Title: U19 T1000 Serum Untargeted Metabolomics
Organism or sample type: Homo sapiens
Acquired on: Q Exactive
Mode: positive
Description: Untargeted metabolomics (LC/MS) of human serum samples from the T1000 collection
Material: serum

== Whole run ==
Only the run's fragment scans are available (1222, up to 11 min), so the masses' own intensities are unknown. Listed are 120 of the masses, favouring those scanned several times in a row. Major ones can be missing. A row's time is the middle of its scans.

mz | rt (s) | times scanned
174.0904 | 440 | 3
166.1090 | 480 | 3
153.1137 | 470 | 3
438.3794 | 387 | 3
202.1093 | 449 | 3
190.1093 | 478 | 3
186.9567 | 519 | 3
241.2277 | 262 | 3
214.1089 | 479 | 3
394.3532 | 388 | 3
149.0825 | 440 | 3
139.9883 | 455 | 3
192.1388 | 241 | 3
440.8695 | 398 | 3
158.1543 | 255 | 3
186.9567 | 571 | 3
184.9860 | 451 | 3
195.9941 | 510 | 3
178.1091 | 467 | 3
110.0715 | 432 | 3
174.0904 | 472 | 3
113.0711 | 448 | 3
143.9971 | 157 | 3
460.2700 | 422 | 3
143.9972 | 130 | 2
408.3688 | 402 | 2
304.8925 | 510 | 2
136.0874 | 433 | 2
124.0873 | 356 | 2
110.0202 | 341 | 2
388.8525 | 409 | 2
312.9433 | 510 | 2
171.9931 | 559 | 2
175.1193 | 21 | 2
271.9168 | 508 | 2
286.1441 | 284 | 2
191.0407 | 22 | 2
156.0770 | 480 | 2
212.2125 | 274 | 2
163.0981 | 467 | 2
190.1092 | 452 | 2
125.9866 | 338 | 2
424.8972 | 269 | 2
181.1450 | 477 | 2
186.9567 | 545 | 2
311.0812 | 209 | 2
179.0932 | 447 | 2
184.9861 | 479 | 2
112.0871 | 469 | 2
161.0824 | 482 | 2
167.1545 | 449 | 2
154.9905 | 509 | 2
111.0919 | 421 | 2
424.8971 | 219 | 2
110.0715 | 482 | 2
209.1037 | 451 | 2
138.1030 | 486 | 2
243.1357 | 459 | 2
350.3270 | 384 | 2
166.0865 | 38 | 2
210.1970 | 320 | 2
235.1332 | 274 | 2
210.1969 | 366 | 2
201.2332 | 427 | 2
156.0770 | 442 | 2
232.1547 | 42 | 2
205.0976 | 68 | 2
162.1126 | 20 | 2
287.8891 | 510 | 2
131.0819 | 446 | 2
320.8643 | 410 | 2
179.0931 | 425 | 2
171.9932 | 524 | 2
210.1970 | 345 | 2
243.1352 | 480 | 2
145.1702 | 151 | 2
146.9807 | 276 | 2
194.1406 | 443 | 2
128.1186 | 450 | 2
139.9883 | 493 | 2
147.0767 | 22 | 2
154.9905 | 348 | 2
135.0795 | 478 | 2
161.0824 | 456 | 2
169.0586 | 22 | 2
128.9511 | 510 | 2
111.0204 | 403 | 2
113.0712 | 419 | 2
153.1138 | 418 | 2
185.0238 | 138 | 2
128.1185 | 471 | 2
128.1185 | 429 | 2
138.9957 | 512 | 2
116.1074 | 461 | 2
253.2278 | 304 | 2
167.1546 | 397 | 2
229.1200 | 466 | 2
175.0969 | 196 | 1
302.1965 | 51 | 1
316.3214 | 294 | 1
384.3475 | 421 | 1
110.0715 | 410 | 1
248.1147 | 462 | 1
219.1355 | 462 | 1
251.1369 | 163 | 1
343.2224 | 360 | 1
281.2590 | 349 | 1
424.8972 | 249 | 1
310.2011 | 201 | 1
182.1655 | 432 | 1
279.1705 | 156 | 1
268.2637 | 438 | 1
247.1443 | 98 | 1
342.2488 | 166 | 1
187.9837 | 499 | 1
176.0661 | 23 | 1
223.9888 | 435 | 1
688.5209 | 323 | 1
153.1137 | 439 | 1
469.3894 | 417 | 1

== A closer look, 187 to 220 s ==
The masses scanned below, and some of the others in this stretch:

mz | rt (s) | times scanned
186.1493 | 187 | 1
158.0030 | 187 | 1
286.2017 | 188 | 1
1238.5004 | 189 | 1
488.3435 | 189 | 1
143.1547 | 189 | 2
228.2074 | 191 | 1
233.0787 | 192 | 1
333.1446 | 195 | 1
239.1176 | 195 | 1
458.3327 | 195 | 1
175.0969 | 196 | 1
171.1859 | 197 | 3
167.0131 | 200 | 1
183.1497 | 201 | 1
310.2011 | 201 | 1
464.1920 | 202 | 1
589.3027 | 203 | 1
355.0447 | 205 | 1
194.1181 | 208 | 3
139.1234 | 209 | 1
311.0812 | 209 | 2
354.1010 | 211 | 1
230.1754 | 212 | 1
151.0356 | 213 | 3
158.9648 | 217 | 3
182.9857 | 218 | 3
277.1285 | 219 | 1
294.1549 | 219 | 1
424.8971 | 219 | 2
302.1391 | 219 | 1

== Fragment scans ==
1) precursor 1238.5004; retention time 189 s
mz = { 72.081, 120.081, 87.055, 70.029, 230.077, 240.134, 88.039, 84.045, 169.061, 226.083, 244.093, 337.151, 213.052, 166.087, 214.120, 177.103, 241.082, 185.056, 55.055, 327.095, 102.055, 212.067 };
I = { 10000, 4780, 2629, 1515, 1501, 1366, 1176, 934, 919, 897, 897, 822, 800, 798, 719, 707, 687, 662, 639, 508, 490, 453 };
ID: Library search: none. No confident formula. By mass alone: 169.061 C7H9N2O3+, 166.087 C9H12NO2+, 120.081 C8H10N+, 88.039 C3H6NO2+, 87.055 C3H7N2O+, 84.045 C4H6NO+, 72.081 C4H10N+, 70.029 C3H4NO+.

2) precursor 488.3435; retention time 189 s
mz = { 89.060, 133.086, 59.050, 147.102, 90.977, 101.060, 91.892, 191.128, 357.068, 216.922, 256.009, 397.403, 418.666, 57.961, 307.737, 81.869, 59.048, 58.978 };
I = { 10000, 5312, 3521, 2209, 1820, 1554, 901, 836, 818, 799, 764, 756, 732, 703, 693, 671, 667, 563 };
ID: C22H50NO10+; most likely C22H46O10 as [M+NH4]+. No structure assigned. Estimated probability 0.92. Class: Organooxygen compounds. A better scan would help confirm this.
Peaks:
59.048 C3H7O+
59.050 C3H7O+
89.060 C4H9O2+
101.060 C5H9O2+
133.086 C6H13O3+
147.102 C7H15O3+
191.128 C9H19O4+
Ranked candidates for C22H46O10 [M+NH4]+:
CCCOCCOCCOCCOCCOCCOCCOCCOCCOCCOC, p=0.25
COCCOCCOCCOCCOCCOCCOCCOCCOCCOC(C)C, p=0.10
none of these, p=0.65

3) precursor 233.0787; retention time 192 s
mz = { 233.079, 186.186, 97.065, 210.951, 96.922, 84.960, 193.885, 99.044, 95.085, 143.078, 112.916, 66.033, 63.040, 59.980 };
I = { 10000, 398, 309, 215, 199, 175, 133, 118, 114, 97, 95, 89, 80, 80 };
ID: Ion formula C11H14NaO4+; adduct and structure open. A better scan would help confirm this.

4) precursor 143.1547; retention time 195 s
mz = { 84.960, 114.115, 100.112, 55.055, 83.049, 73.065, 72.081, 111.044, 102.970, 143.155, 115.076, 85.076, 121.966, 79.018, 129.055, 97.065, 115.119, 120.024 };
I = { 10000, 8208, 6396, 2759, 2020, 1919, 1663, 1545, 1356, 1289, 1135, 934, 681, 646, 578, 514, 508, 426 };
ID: C8H19N2+; most likely C8H18N2 as [M+H]+. No structure assigned. Estimated probability 0.73.
Peaks:
55.055 C4H7+ (loss of C4H12N2)
72.081 C4H10N+ (loss of C4H9N)
85.076 C4H9N2+ (loss of C4H10)
100.112 C6H14N+ (loss of C2H5N)
143.155 precursor

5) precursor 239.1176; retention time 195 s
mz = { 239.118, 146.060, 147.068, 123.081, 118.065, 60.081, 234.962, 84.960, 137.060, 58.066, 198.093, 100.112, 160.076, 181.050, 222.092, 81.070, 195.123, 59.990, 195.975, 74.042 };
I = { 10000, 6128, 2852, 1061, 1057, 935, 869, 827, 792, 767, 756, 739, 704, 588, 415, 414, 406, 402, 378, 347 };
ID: Best ion formula, uncertain: C15H15N2O+. A better scan would help confirm this. Estimated probability 0.84.
Peaks:
58.066 C3H8N+ (loss of C12H7NO)
81.070 C6H9+ (loss of C9H6N2O)
118.065 C8H8N+ (loss of C7H7NO)
123.081 C8H11O+ (loss of C7H4N2)
146.060 C9H8NO+ (loss of C6H7N)
147.068 C9H9NO+•
160.076 C10H10NO+ (loss of C5H5N)
198.093 C13H12NO+ (loss of C2H3N)
222.092 C15H12NO+ (loss of NH3)
239.118 precursor

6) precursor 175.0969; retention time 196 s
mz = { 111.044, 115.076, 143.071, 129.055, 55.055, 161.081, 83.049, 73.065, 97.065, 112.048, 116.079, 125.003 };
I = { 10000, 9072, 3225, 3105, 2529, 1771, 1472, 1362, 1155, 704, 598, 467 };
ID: Likely Dimethyl adipate, COC(=O)CCCCC(=O)OC (C8H14O4, [M+H]+). Estimated probability 0.77. Class: Fatty Acyls.
Peaks:
55.055 C4H7+ (loss of C4H8O4)
73.065 C4H9O+ (loss of C4H6O3)
83.049 C5H7O+ (loss of C3H8O3)
97.065 C6H9O+ (loss of C2H6O3)
111.044 C6H7O2+
115.076 C6H11O2+ (*CCCCC(=O)OC)
129.055 C6H9O3+ (loss of C2H6O)
143.071 C7H11O3+ (loss of CH4O)
161.081 C7H13O4+ (loss of CH2)
Ranked candidates for C8H14O4 [M+H]+:
Dimethyl adipate, COC(=O)CCCCC(=O)OC, p=0.77
none of these, p=0.23

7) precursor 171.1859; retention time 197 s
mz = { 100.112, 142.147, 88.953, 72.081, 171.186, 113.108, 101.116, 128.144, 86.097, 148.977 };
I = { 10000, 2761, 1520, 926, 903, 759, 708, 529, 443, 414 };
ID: C10H23N2+; most likely C10H22N2 as [M+H]+. No structure assigned. Estimated probability 0.89.
Peaks:
72.081 C4H10N+ (loss of C6H13N)
86.097 C5H12N+ (loss of C5H11N)
100.112 C6H14N+ (loss of C4H9N)
113.108 C6H13N2+ (loss of C4H10)
128.144 C8H18N+ (loss of C2H5N)
171.186 precursor
Ranked candidates for C10H22N2 [M+H]+:
N,N,N',N'-tetraethylethene-1,2-diamine, CCN(C=CN(CC)CC)CC, p=0.17
none of these, p=0.83

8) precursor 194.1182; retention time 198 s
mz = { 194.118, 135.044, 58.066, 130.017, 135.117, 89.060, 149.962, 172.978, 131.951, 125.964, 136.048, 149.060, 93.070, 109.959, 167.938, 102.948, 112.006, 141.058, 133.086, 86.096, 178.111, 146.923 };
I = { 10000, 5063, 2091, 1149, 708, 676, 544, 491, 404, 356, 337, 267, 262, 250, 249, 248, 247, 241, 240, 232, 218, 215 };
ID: Best ion formula, uncertain: C11H16NO2+. Estimated probability 0.62.
Peaks:
58.066 C3H8N+ (loss of C8H8O2)
86.096 C5H12N+ (loss of C6H4O2)
93.070 C7H9+ (loss of C4H7NO2)
135.044 C8H7O2+ (loss of C3H9N)
135.117 C10H15+ (loss of CHNO2)
149.060 C9H9O2+ (loss of C2H7N)
194.118 precursor
Ranked candidates:
(3-carboxyphenyl)methyl-trimethylazanium, C[N+](C)(C)Cc1cccc(C(=O)O)c1 as [M]+, p=0.34
(4-carboxyphenyl)methyl-trimethylazanium, C[N+](C)(C)Cc1ccc(C(=O)O)cc1 as [M]+, p=0.12
1,3-Benzodioxolylbutanamine, CCC(N)Cc1ccc2c(c1)OCO2 as [M+H]+, p=0.05
none of these, p=0.49

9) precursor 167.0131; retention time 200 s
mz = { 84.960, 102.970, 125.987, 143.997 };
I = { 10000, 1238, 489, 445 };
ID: Reads as inorganic or metal-containing ion. Estimated probability 0.80.

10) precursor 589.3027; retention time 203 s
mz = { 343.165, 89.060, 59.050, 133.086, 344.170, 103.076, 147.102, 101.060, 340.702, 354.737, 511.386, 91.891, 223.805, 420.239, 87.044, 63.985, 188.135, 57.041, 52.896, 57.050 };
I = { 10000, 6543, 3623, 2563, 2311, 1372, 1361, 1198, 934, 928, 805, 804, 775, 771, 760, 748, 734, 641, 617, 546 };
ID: Tentatively C=CC1=C(C)C(CC2=NC(=Cc3[nH]c(CC4NC(=O)C(C)=C4CC)c(C)c3CCC(=O)O)C(CCC(=O)O)=C2C)NC1=O (C33H40N4O6, [M+H]+). A better scan would help confirm this. Estimated probability 0.60.
Peaks:
59.050 C3H7O+
87.044 C4H7O2+
101.060 C5H9O2+
103.076 C5H11O2+
147.102 C7H15O3+
343.165 C19H23N2O4+
420.239 C23H34NO6+ (loss of C10H7N3)
Ranked candidates for C33H40N4O6 [M+H]+:
C=CC1=C(C)C(CC2=NC(=Cc3[nH]c(CC4NC(=O)C(C)=C4CC)c(C)c3CCC(=O)O)C(CCC(=O)O)=C2C)NC1=O, p=0.60
none of these, p=0.40

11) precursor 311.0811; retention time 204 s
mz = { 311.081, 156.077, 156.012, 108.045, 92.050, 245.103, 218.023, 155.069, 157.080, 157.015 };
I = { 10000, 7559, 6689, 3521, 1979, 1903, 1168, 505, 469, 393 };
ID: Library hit: Sulfadimethoxine; C12H14N4O4S; [M+H]+; COc1cc(NS(=O)(=O)c2ccc(N)cc2)nc(OC)n1. The spectrum does not separate it from Sulfadoxine (COc1ncnc(NS(=O)(=O)c2ccc(N)cc2)c1OC). (Benzene and substituted derivatives).
Peaks:
92.050 C6H6N+
108.045 C6H6NO+
156.012 C6H6NO2S+ (loss of C6H9N3O2)
156.077 C6H10N3O2+ (loss of C6H5NO2S)
218.023 C6H8N3O4S+ (loss of C6H7N)
245.103 C12H13N4O2+ (loss of H2O2S)
311.081 precursor

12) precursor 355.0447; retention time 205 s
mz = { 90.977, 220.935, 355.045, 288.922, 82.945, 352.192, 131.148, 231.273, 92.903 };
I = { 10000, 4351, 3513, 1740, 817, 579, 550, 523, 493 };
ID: Appears at about the same time as scan 11, and the two masses fit one molecule, C12H14N4O4S, as [M+H]+ there and [M+2Na-H]+ here. From this scan alone: Reads as inorganic or metal-containing ion. Estimated probability 0.80.

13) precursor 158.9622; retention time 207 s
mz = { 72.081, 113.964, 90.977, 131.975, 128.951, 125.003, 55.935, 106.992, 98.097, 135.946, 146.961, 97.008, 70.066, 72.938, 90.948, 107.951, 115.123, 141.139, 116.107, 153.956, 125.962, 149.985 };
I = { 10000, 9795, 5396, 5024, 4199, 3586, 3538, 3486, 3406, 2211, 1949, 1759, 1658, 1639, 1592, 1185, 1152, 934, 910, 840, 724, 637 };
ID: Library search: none. No confident formula. Mass differences fit CH2O to 128.951.

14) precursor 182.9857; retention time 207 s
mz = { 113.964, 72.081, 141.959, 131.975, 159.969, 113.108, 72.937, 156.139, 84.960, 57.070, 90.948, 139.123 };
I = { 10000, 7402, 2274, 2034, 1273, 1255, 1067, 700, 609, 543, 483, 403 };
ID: Probably not a sample metabolite as such: iron adduct ion, FeC5H7N2O2+. Estimated probability 0.82.

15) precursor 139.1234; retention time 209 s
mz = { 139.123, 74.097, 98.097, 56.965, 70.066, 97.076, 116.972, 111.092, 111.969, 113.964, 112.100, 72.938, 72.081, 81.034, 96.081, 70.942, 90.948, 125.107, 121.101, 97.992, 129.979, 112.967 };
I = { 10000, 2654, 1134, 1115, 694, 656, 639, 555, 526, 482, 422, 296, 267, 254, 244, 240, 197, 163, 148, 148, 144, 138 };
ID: Best ion formula, uncertain: C8H15N2+. This spectrum alone may not be enough to confirm it. Estimated probability 0.73.
Peaks:
70.066 C4H8N+ (loss of C4H7N)
72.081 C4H10N+ (loss of C4H5N)
74.097 C4H12N+ (loss of C4H3N)
96.081 C6H10N+ (loss of C2H5N)
97.076 C5H9N2+ (loss of C3H6)
98.097 C6H12N+ (loss of C2H3N)
111.092 C6H11N2+ (loss of C2H4)
125.107 C7H13N2+ (loss of CH2)
139.123 precursor

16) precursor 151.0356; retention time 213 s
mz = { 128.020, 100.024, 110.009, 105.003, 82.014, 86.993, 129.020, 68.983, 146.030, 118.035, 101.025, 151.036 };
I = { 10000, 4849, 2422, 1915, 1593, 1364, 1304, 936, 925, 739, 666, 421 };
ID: Probably not a sample metabolite as such: magnesium adduct ion, MgC5H7N2O2+. Estimated probability 0.79.

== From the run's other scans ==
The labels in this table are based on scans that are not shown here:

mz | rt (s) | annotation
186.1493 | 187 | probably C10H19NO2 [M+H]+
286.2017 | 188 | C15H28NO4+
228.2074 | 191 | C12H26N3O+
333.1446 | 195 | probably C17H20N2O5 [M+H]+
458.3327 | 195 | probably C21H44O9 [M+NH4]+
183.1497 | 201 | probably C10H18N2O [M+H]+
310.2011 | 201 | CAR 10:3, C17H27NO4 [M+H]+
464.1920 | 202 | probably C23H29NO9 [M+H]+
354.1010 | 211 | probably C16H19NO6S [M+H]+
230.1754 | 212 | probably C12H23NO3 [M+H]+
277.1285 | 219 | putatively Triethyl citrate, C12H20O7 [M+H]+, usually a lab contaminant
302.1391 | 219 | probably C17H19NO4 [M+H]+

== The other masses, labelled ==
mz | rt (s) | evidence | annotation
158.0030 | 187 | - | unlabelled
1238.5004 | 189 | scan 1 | unlabelled
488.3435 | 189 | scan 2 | probably C22H46O10 [M+NH4]+
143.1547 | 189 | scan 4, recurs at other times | probably C8H18N2 [M+H]+ (perhaps background, or a peak's tail)
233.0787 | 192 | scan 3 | probably C11H14NaO4+
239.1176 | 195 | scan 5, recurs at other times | tentatively C15H15N2O+ (perhaps background, or a peak's tail)
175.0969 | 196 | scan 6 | likely Dimethyl adipate, C8H14O4 [M+H]+, usually a lab contaminant
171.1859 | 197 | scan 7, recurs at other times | probably C10H22N2 [M+H]+ (perhaps background, or a peak's tail)
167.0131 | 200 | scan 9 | probably an inorganic or metal-containing ion
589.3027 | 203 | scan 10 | tentatively C=CC1=C(C)C(CC2=NC(=Cc3[nH]c(CC4NC(=O)C(C)=C4CC)c(C)c3CCC(=O)O)C(CCC(=O)O)=C2C)NC1=O, C33H40N4O6 [M+H]+
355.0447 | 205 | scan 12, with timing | probably [M+2Na-H]+ of the molecule that gives 311.0812 (putatively Sulfadimethoxine or an isomer), often an added standard
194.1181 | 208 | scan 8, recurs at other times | tentatively C11H16NO2+ (perhaps background, or a peak's tail)
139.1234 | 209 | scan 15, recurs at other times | tentatively C8H15N2+ (perhaps background, or a peak's tail)
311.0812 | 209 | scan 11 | putatively Sulfadimethoxine or an isomer, C12H14N4O4S [M+H]+, often an added standard
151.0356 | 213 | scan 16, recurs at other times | probably a magnesium adduct ion (perhaps background, or a peak's tail)
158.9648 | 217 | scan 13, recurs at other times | unlabelled (perhaps background, or a peak's tail)
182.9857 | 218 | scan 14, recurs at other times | probably an iron adduct ion (perhaps background, or a peak's tail)
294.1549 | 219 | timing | probably [M+NH4]+ of the molecule that gives 277.1285 (putatively Triethyl citrate), usually a lab contaminant
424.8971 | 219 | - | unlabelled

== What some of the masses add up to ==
- At 209 s, 2 masses probably come from one molecule, putatively Sulfadimethoxine or an isomer (C12H14N4O4S), often an added standard: 311.0812 [M+H]+ and 355.0447 [M+2Na-H]+.
- At 219 s, 2 masses probably come from one molecule, putatively Triethyl citrate (C12H20O7), usually a lab contaminant: 277.1285 [M+H]+ and 294.1549 [M+NH4]+.